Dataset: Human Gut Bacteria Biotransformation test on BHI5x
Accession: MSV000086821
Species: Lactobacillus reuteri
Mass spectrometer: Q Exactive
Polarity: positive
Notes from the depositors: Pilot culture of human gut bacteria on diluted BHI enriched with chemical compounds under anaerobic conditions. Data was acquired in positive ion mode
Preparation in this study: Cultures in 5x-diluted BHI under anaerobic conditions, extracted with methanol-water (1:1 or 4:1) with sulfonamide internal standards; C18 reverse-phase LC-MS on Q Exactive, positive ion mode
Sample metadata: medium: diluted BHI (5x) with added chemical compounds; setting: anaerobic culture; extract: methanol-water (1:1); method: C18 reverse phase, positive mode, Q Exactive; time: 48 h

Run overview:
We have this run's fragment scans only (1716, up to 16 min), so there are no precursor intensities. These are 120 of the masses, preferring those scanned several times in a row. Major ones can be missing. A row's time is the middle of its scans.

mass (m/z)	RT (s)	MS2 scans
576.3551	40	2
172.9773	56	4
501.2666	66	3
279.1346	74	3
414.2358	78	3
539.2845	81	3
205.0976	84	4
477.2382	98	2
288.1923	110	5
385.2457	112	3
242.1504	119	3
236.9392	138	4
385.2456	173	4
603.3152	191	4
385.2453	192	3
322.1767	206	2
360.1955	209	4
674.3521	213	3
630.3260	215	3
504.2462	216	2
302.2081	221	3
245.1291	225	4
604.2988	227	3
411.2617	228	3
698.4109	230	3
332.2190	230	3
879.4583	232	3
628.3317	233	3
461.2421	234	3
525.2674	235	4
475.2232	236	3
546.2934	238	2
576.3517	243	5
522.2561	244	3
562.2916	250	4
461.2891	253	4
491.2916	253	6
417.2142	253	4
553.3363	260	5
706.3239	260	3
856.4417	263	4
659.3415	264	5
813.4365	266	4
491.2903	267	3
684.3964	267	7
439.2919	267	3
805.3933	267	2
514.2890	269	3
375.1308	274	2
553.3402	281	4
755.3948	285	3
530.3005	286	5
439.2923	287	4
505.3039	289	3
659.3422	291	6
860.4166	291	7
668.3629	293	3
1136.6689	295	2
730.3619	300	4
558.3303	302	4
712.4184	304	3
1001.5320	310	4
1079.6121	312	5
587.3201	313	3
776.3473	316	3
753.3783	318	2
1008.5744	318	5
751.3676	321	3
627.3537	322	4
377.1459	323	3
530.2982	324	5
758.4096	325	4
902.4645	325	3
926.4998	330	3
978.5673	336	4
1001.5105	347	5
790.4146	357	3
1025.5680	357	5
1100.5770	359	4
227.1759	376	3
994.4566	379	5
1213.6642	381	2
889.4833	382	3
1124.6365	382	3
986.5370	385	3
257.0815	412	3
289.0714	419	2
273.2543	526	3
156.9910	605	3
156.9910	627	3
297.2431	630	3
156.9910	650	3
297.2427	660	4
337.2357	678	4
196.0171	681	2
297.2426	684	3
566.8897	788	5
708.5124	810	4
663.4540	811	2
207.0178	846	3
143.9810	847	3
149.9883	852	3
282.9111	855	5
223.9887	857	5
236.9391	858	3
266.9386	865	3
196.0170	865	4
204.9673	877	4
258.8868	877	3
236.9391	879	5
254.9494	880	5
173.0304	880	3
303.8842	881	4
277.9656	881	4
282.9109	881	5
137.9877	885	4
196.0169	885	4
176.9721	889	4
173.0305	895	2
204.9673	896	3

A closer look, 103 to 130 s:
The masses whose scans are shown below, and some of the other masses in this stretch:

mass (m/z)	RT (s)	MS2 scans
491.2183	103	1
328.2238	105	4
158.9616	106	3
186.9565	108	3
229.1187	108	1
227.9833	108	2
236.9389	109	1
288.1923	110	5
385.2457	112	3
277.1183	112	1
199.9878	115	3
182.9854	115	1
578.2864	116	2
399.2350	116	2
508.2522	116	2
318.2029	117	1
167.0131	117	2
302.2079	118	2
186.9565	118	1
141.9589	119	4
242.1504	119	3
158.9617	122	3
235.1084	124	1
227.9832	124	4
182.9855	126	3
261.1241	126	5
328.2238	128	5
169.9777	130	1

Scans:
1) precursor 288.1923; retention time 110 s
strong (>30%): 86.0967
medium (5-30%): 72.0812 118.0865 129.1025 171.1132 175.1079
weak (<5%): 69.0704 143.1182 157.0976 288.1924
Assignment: Tentatively Ile-Gly-Val, CCC(C)C(N)C(=O)NCC(=O)NC(C(=O)O)C(C)C or a related isomer (C13H25N3O4, [M+H]+).

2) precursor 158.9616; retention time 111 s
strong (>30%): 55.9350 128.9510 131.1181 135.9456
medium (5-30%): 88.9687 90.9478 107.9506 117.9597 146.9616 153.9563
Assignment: Reads as salt cluster ion.

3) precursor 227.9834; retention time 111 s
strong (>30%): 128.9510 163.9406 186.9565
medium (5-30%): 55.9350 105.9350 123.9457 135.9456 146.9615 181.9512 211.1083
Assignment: Reads as inorganic or metal-containing ion.

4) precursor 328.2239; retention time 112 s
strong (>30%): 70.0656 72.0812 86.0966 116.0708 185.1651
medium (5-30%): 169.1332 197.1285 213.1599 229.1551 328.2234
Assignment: Likely formula C16H29N3O4 ([M+H]+, ion C16H30N3O4+). Class: Carboxylic acids and derivatives.
Possible structures for C16H29N3O4 [M+H]+ (probability): Ile-Val-Pro, CCC(C)C(N)C(=O)NC(C(=O)N1CCCC1C(=O)O)C(C)C: 0.10; Val-Ile-Pro, CCC(C)C(NC(=O)C(N)C(C)C)C(=O)N1CCCC1C(=O)O: 0.08; Leu-Val-Pro, CC(C)CC(N)C(=O)NC(C(=O)N1CCCC1C(=O)O)C(C)C: 0.06; Val-Leu-Pro, CC(C)CC(NC(=O)C(N)C(C)C)C(=O)N1CCCC1C(=O)O: 0.04; something else: 0.72

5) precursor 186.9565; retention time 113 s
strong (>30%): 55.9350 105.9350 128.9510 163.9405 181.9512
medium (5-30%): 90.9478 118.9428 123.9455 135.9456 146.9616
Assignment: Reads as inorganic or metal-containing ion.

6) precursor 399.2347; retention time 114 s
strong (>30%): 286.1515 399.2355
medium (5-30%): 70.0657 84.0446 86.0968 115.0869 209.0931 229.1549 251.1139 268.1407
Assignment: Reads as magnesium adduct ion (MgC18H35N2O6+).

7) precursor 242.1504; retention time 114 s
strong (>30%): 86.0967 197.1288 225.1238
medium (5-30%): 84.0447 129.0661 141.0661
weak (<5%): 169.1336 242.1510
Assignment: Losses from the precursor: NH3 to 225.1238, CH3NO to 197.1288. Tentatively CC(C)CC1NC(=O)C(CCC(N)=O)NC1=O or a related isomer (C11H19N3O3, [M+H]+). Class: Carboxylic acids and derivatives.

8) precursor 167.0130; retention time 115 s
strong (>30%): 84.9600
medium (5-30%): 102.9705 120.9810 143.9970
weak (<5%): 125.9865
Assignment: Reads as calcium adduct ion (CaC5H7N2O2+).

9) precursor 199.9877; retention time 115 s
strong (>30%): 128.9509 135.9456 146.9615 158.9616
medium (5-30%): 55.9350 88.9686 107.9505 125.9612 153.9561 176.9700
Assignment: Reads as inorganic or metal-containing ion.

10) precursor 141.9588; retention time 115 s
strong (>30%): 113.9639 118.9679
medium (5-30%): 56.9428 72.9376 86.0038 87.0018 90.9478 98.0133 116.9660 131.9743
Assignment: Reads as inorganic or metal-containing ion.

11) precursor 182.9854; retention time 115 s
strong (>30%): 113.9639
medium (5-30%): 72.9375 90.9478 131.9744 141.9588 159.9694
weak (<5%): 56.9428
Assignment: Reads as inorganic or metal-containing ion.

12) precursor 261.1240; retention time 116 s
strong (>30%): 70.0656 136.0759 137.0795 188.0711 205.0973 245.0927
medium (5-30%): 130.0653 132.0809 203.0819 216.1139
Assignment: Losses from the precursor: C5H7NO3 to 132.0809. Likely formula C14H16N2O3 ([M+H]+, ion C14H17N2O3+).
Possible structures for C14H16N2O3 [M+H]+ (probability): cyclo(tyrosyl-prolyl), O=C1NC(Cc2ccc(O)cc2)C(=O)N2CCCC12: 0.06; 3-(1H-indol-3-yl)-2-(propanoylamino)propanoic acid, CCC(=O)NC(Cc1c[nH]c2ccccc12)C(=O)O (in silico): 0.05; something else: 0.89

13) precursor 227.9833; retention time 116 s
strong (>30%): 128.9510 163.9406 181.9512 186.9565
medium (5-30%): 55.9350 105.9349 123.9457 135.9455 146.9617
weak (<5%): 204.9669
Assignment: Reads as inorganic or metal-containing ion.

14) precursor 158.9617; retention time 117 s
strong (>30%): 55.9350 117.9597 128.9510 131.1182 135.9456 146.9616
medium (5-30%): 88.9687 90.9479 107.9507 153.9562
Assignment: Reads as salt cluster ion.

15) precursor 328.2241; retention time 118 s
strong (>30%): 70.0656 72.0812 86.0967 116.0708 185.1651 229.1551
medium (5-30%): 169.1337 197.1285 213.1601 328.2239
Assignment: Likely formula C16H29N3O4 ([M+H]+, ion C16H30N3O4+).
Possible structures for C16H29N3O4 [M+H]+ (probability): Ile-Val-Pro, CCC(C)C(N)C(=O)NC(C(=O)N1CCCC1C(=O)O)C(C)C: 0.14; Leu-Val-Pro, CC(C)CC(N)C(=O)NC(C(=O)N1CCCC1C(=O)O)C(C)C: 0.06; Val-Ile-Pro, CCC(C)C(NC(=O)C(N)C(C)C)C(=O)N1CCCC1C(=O)O: 0.06; something else: 0.74

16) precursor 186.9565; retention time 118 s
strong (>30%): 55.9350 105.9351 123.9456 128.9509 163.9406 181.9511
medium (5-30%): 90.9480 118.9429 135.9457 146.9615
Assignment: Reads as inorganic or metal-containing ion.

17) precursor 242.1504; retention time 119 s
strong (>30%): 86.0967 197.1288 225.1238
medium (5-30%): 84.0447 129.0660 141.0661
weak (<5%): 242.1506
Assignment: Losses from the precursor: NH3 to 225.1238, CH3NO to 197.1288. Assigned ions: 225.1238 C11H17N2O3+, 197.1288 C10H17N2O2+, 141.0661 C6H9N2O2+, 129.0660 C5H9N2O2+, 86.0967 C5H12N+, 84.0447 C4H6NO+. Tentatively CC(C)CC1NC(=O)C(CCC(N)=O)NC1=O or a related isomer (C11H19N3O3, [M+H]+).

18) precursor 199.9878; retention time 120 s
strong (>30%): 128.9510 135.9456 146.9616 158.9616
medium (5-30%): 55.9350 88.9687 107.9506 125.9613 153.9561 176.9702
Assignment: Reads as inorganic or metal-containing ion.

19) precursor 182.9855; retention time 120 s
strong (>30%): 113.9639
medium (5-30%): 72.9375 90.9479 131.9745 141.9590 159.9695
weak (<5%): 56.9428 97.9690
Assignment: Reads as inorganic or metal-containing ion.

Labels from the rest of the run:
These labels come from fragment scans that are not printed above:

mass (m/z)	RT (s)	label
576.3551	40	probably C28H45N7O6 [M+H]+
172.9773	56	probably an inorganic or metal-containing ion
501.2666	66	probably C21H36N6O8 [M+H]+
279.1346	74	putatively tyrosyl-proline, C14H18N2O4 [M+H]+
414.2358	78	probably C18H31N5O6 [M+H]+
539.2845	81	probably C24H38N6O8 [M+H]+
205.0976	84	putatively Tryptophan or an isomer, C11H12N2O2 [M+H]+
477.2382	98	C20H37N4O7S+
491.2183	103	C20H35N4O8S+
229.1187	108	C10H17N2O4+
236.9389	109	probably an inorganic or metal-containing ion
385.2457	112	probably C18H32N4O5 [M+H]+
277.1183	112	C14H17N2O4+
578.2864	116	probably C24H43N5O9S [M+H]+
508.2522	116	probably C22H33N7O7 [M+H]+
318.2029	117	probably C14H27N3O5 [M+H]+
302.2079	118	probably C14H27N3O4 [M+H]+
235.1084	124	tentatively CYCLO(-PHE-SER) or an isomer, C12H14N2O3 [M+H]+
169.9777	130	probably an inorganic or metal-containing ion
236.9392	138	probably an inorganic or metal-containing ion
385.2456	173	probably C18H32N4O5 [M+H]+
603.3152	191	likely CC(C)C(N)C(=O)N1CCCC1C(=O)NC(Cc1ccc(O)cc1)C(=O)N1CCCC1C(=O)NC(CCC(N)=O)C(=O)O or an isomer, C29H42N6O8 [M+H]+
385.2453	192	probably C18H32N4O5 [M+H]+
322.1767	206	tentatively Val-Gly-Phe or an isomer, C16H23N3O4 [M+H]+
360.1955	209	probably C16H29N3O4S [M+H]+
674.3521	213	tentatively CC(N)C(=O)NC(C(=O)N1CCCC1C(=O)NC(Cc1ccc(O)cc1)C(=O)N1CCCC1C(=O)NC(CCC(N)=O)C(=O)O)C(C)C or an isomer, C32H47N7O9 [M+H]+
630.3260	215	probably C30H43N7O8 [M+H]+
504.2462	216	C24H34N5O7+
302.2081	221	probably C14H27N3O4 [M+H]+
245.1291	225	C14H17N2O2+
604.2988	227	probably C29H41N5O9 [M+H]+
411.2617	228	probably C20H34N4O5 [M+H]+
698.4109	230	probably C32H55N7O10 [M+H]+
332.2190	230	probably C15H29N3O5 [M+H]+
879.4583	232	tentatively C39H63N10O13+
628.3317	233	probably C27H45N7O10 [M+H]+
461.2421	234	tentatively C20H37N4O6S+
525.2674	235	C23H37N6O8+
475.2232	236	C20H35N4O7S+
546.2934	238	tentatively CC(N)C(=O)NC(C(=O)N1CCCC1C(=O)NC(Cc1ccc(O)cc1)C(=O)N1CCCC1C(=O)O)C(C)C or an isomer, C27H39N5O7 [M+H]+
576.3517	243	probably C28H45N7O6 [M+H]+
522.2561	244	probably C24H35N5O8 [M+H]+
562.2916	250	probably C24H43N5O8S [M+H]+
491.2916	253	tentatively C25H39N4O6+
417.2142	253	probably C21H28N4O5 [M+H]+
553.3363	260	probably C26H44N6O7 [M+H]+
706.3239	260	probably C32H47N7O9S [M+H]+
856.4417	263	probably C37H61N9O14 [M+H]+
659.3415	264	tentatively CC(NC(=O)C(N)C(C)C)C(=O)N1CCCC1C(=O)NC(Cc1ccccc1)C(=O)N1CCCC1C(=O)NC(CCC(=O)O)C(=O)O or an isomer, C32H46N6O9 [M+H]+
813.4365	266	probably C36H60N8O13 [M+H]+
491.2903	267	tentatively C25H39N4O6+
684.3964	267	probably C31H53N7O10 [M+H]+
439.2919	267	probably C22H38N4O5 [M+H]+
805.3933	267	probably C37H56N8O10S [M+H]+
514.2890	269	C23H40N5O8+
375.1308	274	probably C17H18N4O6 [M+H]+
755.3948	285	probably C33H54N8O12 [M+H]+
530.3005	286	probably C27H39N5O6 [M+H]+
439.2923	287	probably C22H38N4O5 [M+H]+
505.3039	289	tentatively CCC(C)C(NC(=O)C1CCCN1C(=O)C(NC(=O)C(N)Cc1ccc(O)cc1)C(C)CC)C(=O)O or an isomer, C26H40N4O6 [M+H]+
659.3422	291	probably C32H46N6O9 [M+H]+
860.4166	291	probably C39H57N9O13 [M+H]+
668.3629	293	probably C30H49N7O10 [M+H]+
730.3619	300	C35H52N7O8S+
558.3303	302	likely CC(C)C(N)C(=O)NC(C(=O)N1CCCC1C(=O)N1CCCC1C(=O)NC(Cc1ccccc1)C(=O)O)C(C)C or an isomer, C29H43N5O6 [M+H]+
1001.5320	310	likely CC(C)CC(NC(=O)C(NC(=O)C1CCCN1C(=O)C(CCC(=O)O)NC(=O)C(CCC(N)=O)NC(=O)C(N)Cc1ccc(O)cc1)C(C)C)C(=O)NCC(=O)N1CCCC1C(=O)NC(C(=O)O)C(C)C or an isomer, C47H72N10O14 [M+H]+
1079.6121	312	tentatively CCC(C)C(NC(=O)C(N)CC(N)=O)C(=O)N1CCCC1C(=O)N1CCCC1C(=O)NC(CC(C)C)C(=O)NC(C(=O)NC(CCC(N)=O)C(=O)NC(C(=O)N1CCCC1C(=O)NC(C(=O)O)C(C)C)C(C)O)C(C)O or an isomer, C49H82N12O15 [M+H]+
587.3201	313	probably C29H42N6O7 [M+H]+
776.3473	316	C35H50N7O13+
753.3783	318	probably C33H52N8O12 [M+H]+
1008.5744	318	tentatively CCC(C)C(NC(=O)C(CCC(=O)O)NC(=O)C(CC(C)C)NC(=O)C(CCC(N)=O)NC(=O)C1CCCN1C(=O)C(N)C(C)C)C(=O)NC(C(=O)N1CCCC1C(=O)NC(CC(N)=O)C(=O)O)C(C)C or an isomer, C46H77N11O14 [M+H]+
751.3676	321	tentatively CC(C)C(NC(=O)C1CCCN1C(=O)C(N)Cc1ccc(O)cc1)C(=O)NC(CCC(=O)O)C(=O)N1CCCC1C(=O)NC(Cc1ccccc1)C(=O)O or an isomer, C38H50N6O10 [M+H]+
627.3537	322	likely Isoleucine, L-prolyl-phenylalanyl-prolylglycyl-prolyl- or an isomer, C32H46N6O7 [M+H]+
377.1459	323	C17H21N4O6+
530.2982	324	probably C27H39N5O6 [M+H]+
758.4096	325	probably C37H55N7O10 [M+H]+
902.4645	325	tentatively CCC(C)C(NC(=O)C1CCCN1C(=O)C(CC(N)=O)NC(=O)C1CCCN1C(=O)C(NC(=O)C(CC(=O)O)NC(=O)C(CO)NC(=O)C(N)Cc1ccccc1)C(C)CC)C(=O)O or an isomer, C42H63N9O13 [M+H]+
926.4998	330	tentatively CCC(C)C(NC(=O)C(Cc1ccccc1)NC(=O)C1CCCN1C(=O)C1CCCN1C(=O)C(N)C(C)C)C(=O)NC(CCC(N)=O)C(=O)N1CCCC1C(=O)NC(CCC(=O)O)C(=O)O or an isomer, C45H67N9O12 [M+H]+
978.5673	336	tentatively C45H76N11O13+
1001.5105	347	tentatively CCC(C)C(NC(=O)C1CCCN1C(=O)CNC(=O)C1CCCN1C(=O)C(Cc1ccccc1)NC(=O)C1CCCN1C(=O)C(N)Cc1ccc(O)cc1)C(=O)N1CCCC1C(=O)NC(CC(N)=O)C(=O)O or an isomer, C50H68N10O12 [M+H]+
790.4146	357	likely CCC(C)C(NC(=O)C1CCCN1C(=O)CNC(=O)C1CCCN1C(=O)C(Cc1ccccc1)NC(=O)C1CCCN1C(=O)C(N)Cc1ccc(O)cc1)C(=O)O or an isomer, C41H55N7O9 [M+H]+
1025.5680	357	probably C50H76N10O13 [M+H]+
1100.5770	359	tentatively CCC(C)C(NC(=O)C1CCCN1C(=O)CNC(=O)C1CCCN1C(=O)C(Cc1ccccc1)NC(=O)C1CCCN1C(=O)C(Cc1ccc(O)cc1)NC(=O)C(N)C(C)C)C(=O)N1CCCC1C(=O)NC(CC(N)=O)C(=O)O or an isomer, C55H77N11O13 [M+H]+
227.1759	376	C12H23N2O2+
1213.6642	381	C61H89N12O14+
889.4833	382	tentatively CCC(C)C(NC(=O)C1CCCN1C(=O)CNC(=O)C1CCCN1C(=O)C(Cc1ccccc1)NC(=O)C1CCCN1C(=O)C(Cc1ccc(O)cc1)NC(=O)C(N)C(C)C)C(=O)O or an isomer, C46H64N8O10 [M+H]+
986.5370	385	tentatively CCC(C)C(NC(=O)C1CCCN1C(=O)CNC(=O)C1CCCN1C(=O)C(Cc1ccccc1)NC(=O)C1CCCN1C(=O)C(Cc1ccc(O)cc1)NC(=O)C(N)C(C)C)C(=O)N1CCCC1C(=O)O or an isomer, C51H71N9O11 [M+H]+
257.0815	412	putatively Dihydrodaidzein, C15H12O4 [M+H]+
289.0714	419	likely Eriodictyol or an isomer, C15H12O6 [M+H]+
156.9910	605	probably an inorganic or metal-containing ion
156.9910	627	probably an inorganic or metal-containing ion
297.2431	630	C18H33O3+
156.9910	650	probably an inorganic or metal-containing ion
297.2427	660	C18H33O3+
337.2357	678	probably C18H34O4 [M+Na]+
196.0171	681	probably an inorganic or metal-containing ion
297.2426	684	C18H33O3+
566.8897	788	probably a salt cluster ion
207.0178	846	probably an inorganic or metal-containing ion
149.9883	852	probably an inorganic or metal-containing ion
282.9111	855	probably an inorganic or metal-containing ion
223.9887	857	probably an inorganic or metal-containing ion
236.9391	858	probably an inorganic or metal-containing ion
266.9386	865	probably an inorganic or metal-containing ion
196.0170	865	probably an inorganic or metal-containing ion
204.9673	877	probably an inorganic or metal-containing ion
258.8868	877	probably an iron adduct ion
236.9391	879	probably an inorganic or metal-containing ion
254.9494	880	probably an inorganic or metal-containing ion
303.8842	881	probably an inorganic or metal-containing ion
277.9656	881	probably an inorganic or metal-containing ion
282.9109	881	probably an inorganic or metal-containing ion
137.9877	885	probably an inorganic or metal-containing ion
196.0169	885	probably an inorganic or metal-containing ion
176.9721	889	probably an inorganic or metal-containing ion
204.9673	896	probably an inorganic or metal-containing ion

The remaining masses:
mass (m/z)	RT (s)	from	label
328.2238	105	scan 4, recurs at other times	probably C16H29N3O4 [M+H]+ (perhaps background, or a peak's tail)
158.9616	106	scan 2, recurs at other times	probably a salt cluster ion (perhaps background, or a peak's tail)
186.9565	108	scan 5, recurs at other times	probably an inorganic or metal-containing ion (perhaps background, or a peak's tail)
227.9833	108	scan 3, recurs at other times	probably an inorganic or metal-containing ion (perhaps background, or a peak's tail)
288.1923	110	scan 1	tentatively Ile-Gly-Val or an isomer, C13H25N3O4 [M+H]+
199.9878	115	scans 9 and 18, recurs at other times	probably an inorganic or metal-containing ion (perhaps background, or a peak's tail)
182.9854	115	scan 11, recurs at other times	probably an inorganic or metal-containing ion (perhaps background, or a peak's tail)
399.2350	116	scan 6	probably a magnesium adduct ion
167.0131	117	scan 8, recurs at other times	probably a calcium adduct ion (perhaps background, or a peak's tail)
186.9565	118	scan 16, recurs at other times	probably an inorganic or metal-containing ion (perhaps background, or a peak's tail)
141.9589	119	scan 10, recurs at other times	probably an inorganic or metal-containing ion (perhaps background, or a peak's tail)
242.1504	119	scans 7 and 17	tentatively CC(C)CC1NC(=O)C(CCC(N)=O)NC1=O or an isomer, C11H19N3O3 [M+H]+
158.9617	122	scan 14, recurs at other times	probably a salt cluster ion (perhaps background, or a peak's tail)
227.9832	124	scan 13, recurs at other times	probably an inorganic or metal-containing ion (perhaps background, or a peak's tail)
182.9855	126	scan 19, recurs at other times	probably an inorganic or metal-containing ion (perhaps background, or a peak's tail)
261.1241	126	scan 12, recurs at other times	probably C14H16N2O3 [M+H]+ (perhaps background, or a peak's tail)
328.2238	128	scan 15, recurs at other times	probably C16H29N3O4 [M+H]+ (perhaps background, or a peak's tail)
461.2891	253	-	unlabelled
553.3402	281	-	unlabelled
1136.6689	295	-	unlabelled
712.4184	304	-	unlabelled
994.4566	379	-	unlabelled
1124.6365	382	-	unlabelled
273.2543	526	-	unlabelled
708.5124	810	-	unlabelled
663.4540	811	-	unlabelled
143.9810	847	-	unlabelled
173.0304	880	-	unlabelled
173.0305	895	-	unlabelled